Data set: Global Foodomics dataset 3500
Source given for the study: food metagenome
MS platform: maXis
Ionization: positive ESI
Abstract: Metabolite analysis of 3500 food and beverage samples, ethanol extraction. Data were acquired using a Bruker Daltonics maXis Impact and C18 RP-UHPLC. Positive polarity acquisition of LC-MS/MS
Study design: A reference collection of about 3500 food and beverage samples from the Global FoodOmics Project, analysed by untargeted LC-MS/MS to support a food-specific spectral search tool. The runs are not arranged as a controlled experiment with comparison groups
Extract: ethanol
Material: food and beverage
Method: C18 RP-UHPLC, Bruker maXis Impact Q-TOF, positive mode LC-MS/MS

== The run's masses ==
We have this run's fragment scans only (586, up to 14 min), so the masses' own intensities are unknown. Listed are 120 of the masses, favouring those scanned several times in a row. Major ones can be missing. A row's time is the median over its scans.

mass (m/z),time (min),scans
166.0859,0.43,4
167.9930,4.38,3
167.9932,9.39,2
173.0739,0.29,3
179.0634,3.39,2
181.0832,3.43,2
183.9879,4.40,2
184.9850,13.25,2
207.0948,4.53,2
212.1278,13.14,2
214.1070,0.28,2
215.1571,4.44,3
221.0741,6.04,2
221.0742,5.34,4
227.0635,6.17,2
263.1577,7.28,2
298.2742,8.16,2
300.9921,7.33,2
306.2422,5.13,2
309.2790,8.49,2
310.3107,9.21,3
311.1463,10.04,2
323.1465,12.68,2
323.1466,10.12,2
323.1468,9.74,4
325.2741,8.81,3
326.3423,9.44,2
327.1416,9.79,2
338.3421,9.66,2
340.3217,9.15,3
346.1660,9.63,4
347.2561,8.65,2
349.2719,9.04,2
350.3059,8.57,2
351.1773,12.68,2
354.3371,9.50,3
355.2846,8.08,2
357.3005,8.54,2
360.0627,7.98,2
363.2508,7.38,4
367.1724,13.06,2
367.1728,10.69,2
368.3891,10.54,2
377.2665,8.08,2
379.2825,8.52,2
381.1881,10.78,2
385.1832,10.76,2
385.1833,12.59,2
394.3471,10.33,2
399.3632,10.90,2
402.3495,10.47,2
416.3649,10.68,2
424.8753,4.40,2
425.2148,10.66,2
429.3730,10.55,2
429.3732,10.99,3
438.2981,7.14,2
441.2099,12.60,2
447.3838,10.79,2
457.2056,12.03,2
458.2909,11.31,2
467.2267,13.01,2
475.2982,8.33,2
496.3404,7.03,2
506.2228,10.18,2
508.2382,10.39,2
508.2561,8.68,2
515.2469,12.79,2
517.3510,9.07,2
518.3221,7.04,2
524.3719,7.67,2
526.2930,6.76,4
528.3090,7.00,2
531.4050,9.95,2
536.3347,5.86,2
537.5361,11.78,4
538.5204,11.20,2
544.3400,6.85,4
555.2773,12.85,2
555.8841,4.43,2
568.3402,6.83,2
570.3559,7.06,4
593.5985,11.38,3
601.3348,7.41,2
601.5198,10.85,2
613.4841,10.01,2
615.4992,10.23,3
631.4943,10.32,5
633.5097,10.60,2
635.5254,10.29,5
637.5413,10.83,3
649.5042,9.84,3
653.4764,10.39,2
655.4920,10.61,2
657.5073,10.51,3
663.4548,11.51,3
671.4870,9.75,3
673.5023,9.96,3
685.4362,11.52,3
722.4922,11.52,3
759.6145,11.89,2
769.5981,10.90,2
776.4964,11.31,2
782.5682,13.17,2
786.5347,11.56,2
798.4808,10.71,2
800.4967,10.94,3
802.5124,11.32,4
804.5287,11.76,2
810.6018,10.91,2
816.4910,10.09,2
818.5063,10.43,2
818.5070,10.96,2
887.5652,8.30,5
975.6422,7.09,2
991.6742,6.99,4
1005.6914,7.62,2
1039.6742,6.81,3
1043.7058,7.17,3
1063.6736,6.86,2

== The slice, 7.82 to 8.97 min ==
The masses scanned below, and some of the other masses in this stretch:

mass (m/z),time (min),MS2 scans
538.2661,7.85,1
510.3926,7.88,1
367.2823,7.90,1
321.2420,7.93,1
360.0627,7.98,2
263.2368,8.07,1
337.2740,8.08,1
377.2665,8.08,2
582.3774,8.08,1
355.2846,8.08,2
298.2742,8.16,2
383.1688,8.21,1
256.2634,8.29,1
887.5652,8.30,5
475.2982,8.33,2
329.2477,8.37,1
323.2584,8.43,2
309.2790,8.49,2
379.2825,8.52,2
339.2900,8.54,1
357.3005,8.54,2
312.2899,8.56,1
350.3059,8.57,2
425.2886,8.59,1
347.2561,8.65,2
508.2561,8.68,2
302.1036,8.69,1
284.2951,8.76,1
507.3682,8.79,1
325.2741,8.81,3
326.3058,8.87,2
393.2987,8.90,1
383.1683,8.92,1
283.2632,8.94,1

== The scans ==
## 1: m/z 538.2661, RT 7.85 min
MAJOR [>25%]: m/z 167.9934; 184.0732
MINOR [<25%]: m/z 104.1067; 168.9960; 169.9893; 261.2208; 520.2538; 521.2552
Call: Neutral losses: H2O to 520.2538. By mass alone: 104.1067 C5H14NO+.

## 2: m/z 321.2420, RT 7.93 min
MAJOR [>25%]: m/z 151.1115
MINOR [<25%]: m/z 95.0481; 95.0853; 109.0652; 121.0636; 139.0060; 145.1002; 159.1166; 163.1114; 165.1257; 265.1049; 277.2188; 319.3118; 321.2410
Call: Tentative composition C20H33O3+.
Peak formulas, by exact mass:
95.0481 = C6H7O+
95.0853 = C7H11+
109.0652 = C7H9O+
121.0636 = C8H9O+
145.1002 = C11H13+
151.1115 = C10H15O+
159.1166 = C12H15+
163.1114 = C11H15O+
321.2410 = C20H33O3+ (precursor)

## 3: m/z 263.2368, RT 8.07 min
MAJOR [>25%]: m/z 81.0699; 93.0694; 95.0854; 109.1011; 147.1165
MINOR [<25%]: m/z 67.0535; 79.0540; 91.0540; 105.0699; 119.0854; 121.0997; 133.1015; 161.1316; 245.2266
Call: Ion formula C18H31O+; adduct and structure open.
Peak formulas, by exact mass:
67.0535 = C5H7+
79.0540 = C6H7+
81.0699 = C6H9+
91.0540 = C7H7+
93.0694 = C7H9+
95.0854 = C7H11+
105.0699 = C8H9+
109.1011 = C8H13+
119.0854 = C9H11+
133.1015 = C10H13+
147.1165 = C11H15+
161.1316 = C12H17+
245.2266 = C18H29+ loss of H2O

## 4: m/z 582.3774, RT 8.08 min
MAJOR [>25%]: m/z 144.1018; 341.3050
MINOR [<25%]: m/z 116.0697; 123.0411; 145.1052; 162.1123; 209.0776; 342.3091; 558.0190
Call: By mass alone: 162.1123 C7H16NO3+, 144.1018 C7H14NO2+.

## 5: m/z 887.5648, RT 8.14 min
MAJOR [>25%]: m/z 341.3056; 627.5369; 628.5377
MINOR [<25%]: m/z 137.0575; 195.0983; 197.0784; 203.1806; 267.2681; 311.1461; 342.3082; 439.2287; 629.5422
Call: Tentative composition C47H84O13P+. This ion alone may not settle the call.

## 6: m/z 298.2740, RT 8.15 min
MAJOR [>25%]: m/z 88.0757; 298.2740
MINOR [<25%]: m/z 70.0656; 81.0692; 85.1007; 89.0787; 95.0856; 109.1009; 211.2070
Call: Level 3: related to the [M+H]+ ion of Val-C14:0, CCCCCCCCCCCCCC(=O)NC(C(=O)O)C(C)C, with -CH2O (-30.0106 Da). 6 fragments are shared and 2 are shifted. Likely C18H35NO2, observed as [M+H]+. The link is tentative.
Peak formulas, by exact mass:
81.0692 = C6H9+
85.1007 = C6H13+
88.0757 = C4H10NO+
95.0856 = C7H11+
109.1009 = C8H13+
298.2740 = C18H36NO2+ (precursor)

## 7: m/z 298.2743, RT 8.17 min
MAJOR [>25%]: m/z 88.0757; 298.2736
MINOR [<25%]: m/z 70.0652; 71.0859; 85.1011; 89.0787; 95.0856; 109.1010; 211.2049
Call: C18H36NO2+; most likely C18H35NO2 as [M+H]+. No structure assigned.
Ranked candidates for C18H35NO2 [M+H]+:
1-morpholin-4-yltetradecan-1-one, CCCCCCCCCCCCCC(=O)N1CCOCC1: 0.36
other: 0.64
Peak formulas, by exact mass:
70.0652 = C4H8N+
85.1011 = C6H13+
88.0757 = C4H10NO+
95.0856 = C7H11+
109.1010 = C8H13+
211.2049 = C14H27O+ loss of C4H9NO
298.2736 = C18H36NO2+ (precursor)

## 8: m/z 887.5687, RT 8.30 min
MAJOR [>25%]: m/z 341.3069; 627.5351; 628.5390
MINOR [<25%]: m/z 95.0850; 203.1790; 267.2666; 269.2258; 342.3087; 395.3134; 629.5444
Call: C47H84O13P+; most likely C47H83O13P as [M+H]+. No structure assigned. Likely class: Glycerophospholipids.
Peak formulas, by exact mass:
95.0850 = C7H11+
203.1790 = C15H23+
269.2258 = C20H29+
627.5351 = C41H71O4+

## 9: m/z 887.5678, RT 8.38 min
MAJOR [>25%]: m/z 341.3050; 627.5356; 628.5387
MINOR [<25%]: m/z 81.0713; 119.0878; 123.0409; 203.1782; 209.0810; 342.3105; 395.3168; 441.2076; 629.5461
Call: C47H84O13P+; most likely C47H83O13P as [M+H]+. No structure assigned.
Peak formulas, by exact mass:
203.1782 = C15H23+
341.3050 = C21H41O3+
627.5356 = C41H71O4+

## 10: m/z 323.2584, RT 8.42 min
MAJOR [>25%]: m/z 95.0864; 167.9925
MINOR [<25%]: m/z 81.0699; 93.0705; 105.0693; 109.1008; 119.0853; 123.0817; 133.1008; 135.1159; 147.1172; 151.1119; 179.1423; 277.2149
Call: Ion formula C20H35O3+; adduct and structure open.
Peak formulas, by exact mass:
81.0699 = C6H9+
93.0705 = C7H9+
105.0693 = C8H9+
109.1008 = C8H13+
119.0853 = C9H11+
133.1008 = C10H13+
135.1159 = C10H15+
147.1172 = C11H15+
151.1119 = C10H15O+
179.1423 = C12H19O+
277.2149 = C18H29O2+ loss of C2H6O

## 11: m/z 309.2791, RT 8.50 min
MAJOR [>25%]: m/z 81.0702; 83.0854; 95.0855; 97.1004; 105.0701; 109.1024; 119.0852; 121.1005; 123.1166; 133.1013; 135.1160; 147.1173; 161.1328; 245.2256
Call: C20H37O2+; most likely C20H36O2 as [M+H]+. No structure assigned. Likely class: Fatty Acyls.
Peak formulas, by exact mass:
81.0702 = C6H9+
83.0854 = C6H11+
95.0855 = C7H11+
97.1004 = C7H13+
105.0701 = C8H9+
119.0852 = C9H11+
121.1005 = C9H13+
123.1166 = C9H15+
133.1013 = C10H13+
135.1160 = C10H15+
147.1173 = C11H15+
161.1328 = C12H17+
245.2256 = C18H29+

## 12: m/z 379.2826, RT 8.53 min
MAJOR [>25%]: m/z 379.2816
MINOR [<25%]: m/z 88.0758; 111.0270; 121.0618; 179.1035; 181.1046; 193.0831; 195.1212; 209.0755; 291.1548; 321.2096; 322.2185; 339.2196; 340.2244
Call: Ion formula C21H40NaO4+; adduct and structure open. This ion alone may not settle the call.

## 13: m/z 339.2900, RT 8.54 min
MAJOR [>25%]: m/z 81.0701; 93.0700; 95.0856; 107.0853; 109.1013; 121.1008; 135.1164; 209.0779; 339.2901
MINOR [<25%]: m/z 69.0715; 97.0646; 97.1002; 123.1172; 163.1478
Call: Ion formula C21H39O3+; adduct and structure open.
Peak formulas, by exact mass:
81.0701 = C6H9+
93.0700 = C7H9+
95.0856 = C7H11+
97.0646 = C6H9O+
97.1002 = C7H13+
107.0853 = C8H11+
109.1013 = C8H13+
121.1008 = C9H13+
123.1172 = C9H15+
135.1164 = C10H15+
163.1478 = C12H19+
339.2901 = C21H39O3+ (precursor)

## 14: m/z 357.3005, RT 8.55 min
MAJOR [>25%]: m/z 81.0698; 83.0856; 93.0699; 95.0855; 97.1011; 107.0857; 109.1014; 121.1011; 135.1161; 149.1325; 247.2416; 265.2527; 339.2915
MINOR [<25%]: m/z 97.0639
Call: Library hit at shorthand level: MG 18:1 | C21H40O4 | [M+H]+.
Peak formulas, by exact mass:
81.0698 = C6H9+
83.0856 = C6H11+
93.0699 = C7H9+
95.0855 = C7H11+
97.0639 = C6H9O+
97.1011 = C7H13+
107.0857 = C8H11+
109.1014 = C8H13+
121.1011 = C9H13+
135.1161 = C10H15+
149.1325 = C11H17+
247.2416 = C18H31+
265.2527 = C18H33O+ loss of C3H8O3

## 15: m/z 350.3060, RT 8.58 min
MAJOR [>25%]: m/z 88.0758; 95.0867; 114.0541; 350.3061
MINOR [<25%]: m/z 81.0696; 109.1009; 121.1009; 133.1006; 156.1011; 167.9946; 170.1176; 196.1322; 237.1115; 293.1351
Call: [M+H]+ of C22H39NO2; a weak lead is 1-morpholin-4-yloctadeca-9,12-dien-1-one, CCCCCC=CCC=CCCCCCCCC(=O)N1CCOCC1 or something close to it.
Peak formulas, by exact mass:
81.0696 = C6H9+
88.0758 = C4H10NO+
109.1009 = C8H13+
114.0541 = C5H8NO2+
121.1009 = C9H13+
133.1006 = C10H13+
156.1011 = C8H14NO2+
170.1176 = C9H16NO2+
196.1322 = C11H18NO2+
350.3061 = C22H40NO2+ (precursor)

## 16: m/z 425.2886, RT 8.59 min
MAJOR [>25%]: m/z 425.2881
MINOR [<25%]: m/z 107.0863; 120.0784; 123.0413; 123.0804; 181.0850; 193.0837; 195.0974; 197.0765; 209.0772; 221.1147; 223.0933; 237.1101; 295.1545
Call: Tentative composition C22H42NaO6+. This ion alone may not settle the call.
Peak formulas, by exact mass:
107.0863 = C8H11+
123.0804 = C8H11O+
181.0850 = C10H13O3+
193.0837 = C9H14NaO3+
209.0772 = C9H14NaO4+
221.1147 = C11H18NaO3+
223.0933 = C10H16NaO4+
237.1101 = C11H18NaO4+
425.2881 = C22H42NaO6+ (precursor)

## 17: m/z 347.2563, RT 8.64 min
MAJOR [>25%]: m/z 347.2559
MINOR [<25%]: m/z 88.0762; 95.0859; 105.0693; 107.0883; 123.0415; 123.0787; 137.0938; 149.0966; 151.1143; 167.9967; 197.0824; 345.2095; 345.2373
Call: Tentative composition C20H36NaO3+. This ion alone may not settle the call.

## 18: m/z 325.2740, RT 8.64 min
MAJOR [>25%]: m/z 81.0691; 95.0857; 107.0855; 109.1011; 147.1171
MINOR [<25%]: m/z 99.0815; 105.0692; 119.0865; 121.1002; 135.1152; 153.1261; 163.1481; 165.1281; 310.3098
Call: Ion formula C20H37O3+; adduct and structure open.
Peak formulas, by exact mass:
81.0691 = C6H9+
95.0857 = C7H11+
105.0692 = C8H9+
107.0855 = C8H11+
109.1011 = C8H13+
121.1002 = C9H13+
147.1171 = C11H15+
153.1261 = C10H17O+
163.1481 = C12H19+
165.1281 = C11H17O+

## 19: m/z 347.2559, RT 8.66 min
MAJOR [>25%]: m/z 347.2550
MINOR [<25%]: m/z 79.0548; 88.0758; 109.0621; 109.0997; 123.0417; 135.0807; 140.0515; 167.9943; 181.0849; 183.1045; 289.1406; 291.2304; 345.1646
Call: Tentative composition C20H36NaO3+. This ion alone may not settle the call.

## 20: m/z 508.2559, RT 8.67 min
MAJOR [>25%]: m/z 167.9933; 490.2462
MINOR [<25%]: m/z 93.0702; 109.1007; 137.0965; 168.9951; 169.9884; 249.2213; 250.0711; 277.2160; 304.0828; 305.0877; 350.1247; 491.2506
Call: Tentative composition C27H42NO4S2+.
Peak formulas, by exact mass:
93.0702 = C7H9+
109.1007 = C8H13+
137.0965 = C9H13O+
167.9933 = C7H6NS2+
249.2213 = C17H29O+
250.0711 = C13H16NS2+
277.2160 = C18H29O2+
304.0828 = C16H18NOS2+
350.1247 = C18H24NO2S2+

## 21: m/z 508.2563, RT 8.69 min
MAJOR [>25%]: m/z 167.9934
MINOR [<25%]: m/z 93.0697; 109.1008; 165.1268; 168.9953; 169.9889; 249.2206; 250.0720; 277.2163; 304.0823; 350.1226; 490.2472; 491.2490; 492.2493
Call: Tentative composition C27H42NO4S2+.
Peak formulas, by exact mass:
93.0697 = C7H9+
109.1008 = C8H13+
165.1268 = C11H17O+
167.9934 = C7H6NS2+
249.2206 = C17H29O+
250.0720 = C13H16NS2+
277.2163 = C18H29O2+
304.0823 = C16H18NOS2+
350.1226 = C18H24NO2S2+

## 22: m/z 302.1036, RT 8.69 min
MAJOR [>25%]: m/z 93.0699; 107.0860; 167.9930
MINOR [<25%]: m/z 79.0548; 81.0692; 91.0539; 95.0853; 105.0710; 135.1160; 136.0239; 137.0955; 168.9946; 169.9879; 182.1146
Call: Tentative composition C17H20NS2+.
Peak formulas, by exact mass:
79.0548 = C6H7+
81.0692 = C6H9+
91.0539 = C7H7+
93.0699 = C7H9+
95.0853 = C7H11+
107.0860 = C8H11+
135.1160 = C10H15+
167.9930 = C7H6NS2+

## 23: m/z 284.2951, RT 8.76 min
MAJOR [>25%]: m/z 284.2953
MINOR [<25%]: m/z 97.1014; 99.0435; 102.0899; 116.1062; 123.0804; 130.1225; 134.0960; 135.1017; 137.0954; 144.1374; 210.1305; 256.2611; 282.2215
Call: Tentative composition C18H38NO+.

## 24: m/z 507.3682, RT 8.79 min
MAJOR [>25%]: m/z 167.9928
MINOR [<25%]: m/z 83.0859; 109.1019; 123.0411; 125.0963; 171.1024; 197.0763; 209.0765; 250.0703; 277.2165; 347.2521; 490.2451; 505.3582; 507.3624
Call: Tentative composition C30H51O6+. Some main peaks are unassigned, so the spectrum may be mixed.

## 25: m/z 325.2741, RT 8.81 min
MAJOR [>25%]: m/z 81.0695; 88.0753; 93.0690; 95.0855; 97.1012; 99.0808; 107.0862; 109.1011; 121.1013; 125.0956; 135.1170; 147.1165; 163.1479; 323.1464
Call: C20H37O3+; most likely C20H36O3 as [M+H]+. No structure assigned.
Peak formulas, by exact mass:
81.0695 = C6H9+
93.0690 = C7H9+
95.0855 = C7H11+
97.1012 = C7H13+
99.0808 = C6H11O+
107.0862 = C8H11+
109.1011 = C8H13+
121.1013 = C9H13+
125.0956 = C8H13O+
135.1170 = C10H15+
147.1165 = C11H15+
163.1479 = C12H19+

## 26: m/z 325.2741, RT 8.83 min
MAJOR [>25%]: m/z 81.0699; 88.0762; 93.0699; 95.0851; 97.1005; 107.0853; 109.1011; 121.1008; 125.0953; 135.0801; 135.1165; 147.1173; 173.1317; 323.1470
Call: C20H37O3+; most likely C20H36O3 as [M+H]+. No structure assigned.
Peak formulas, by exact mass:
81.0699 = C6H9+
93.0699 = C7H9+
95.0851 = C7H11+
97.1005 = C7H13+
107.0853 = C8H11+
109.1011 = C8H13+
121.1008 = C9H13+
125.0953 = C8H13O+
135.0801 = C9H11O+
135.1165 = C10H15+
147.1173 = C11H15+
173.1317 = C13H17+

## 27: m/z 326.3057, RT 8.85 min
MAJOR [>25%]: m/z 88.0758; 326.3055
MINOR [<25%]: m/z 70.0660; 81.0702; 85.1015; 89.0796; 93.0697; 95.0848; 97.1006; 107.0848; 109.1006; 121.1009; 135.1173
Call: Ion formula C20H40NO2+; adduct and structure open.
Peak formulas, by exact mass:
85.1015 = C6H13+
88.0758 = C4H10NO+
93.0697 = C7H9+
95.0848 = C7H11+
97.1006 = C7H13+
107.0848 = C8H11+
109.1006 = C8H13+
326.3055 = C20H40NO2+ (precursor)

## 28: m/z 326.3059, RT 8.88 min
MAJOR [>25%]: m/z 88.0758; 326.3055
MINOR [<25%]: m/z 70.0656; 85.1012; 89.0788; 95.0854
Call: Ion formula C20H40NO2+; adduct and structure open.
Peak formulas, by exact mass:
70.0656 = C4H8N+
85.1012 = C6H13+
88.0758 = C4H10NO+
95.0854 = C7H11+
326.3055 = C20H40NO2+ (precursor)

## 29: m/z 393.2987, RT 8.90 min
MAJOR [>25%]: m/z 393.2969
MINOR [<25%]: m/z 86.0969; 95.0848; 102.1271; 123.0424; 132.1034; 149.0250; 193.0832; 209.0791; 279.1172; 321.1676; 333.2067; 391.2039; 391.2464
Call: By mass alone: 102.1271 C6H16N+, 95.0848 C7H11+, 86.0969 C5H12N+.

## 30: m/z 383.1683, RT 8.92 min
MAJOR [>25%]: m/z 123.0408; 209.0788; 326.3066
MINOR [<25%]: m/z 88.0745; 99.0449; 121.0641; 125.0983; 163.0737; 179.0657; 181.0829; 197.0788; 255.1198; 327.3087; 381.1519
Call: No confident match or formula.

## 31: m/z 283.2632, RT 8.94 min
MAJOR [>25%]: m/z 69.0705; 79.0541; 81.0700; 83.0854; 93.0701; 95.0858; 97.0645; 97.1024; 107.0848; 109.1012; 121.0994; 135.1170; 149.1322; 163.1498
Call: C18H35O2+; most likely C18H34O2 as [M+H]+. No structure assigned.
Peak formulas, by exact mass:
69.0705 = C5H9+
79.0541 = C6H7+
81.0700 = C6H9+
83.0854 = C6H11+
93.0701 = C7H9+
95.0858 = C7H11+
97.0645 = C6H9O+
107.0848 = C8H11+
109.1012 = C8H13+
135.1170 = C10H15+
149.1322 = C11H17+

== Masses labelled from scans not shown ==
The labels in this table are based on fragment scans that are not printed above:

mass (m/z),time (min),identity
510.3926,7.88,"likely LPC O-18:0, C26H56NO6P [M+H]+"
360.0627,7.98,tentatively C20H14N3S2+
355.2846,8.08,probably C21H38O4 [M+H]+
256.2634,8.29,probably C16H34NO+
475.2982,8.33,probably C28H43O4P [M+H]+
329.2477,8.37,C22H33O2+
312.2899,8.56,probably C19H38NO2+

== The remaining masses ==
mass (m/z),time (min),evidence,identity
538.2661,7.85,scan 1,unlabelled
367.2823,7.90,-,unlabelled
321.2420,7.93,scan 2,tentatively C20H33O3+
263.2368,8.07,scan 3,C18H31O+
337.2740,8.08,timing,probably [M+H-H2O]+ of the molecule that gives 355.2846 (C21H38O4)
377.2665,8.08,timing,probably [M+Na]+ of the molecule that gives 355.2846 (C21H38O4)
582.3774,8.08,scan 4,unlabelled
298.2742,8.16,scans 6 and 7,probably C18H35NO2 [M+H]+
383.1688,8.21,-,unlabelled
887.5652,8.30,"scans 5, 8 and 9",probably C47H83O13P [M+H]+
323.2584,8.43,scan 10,C20H35O3+
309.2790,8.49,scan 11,probably C20H36O2 [M+H]+
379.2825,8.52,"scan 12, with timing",probably [M+Na]+ of the molecule that gives 357.3005 (putatively MG 18:1)
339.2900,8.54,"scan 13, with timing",probably [M+H-H2O]+ of the molecule that gives 357.3005 (putatively MG 18:1)
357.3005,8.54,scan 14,"putatively MG 18:1, C21H40O4 [M+H]+"
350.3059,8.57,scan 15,"tentatively 1-morpholin-4-yloctadeca-9,12-dien-1-one or an isomer, C22H39NO2 [M+H]+"
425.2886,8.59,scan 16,tentatively C22H42NaO6+
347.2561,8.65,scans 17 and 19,tentatively C20H36NaO3+
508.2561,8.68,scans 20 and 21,tentatively C27H42NO4S2+
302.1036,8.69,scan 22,tentatively C17H20NS2+
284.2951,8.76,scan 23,tentatively C18H38NO+
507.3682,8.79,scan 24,tentatively C30H51O6+ (the spectrum may be mixed)
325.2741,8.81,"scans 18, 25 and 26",probably C20H36O3 [M+H]+
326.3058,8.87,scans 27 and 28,C20H40NO2+
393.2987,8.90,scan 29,unlabelled
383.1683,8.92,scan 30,unlabelled
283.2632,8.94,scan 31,probably C18H34O2 [M+H]+

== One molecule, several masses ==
- At 8.08 min, 3 masses probably come from one molecule, C21H38O4: 355.2846 [M+H]+, 377.2665 [M+Na]+ and 337.2740 [M+H-H2O]+.
- At 8.54 min, 3 masses probably come from one molecule, putatively MG 18:1 (C21H40O4): 357.3005 [M+H]+, 379.2825 [M+Na]+ and 339.2900 [M+H-H2O]+.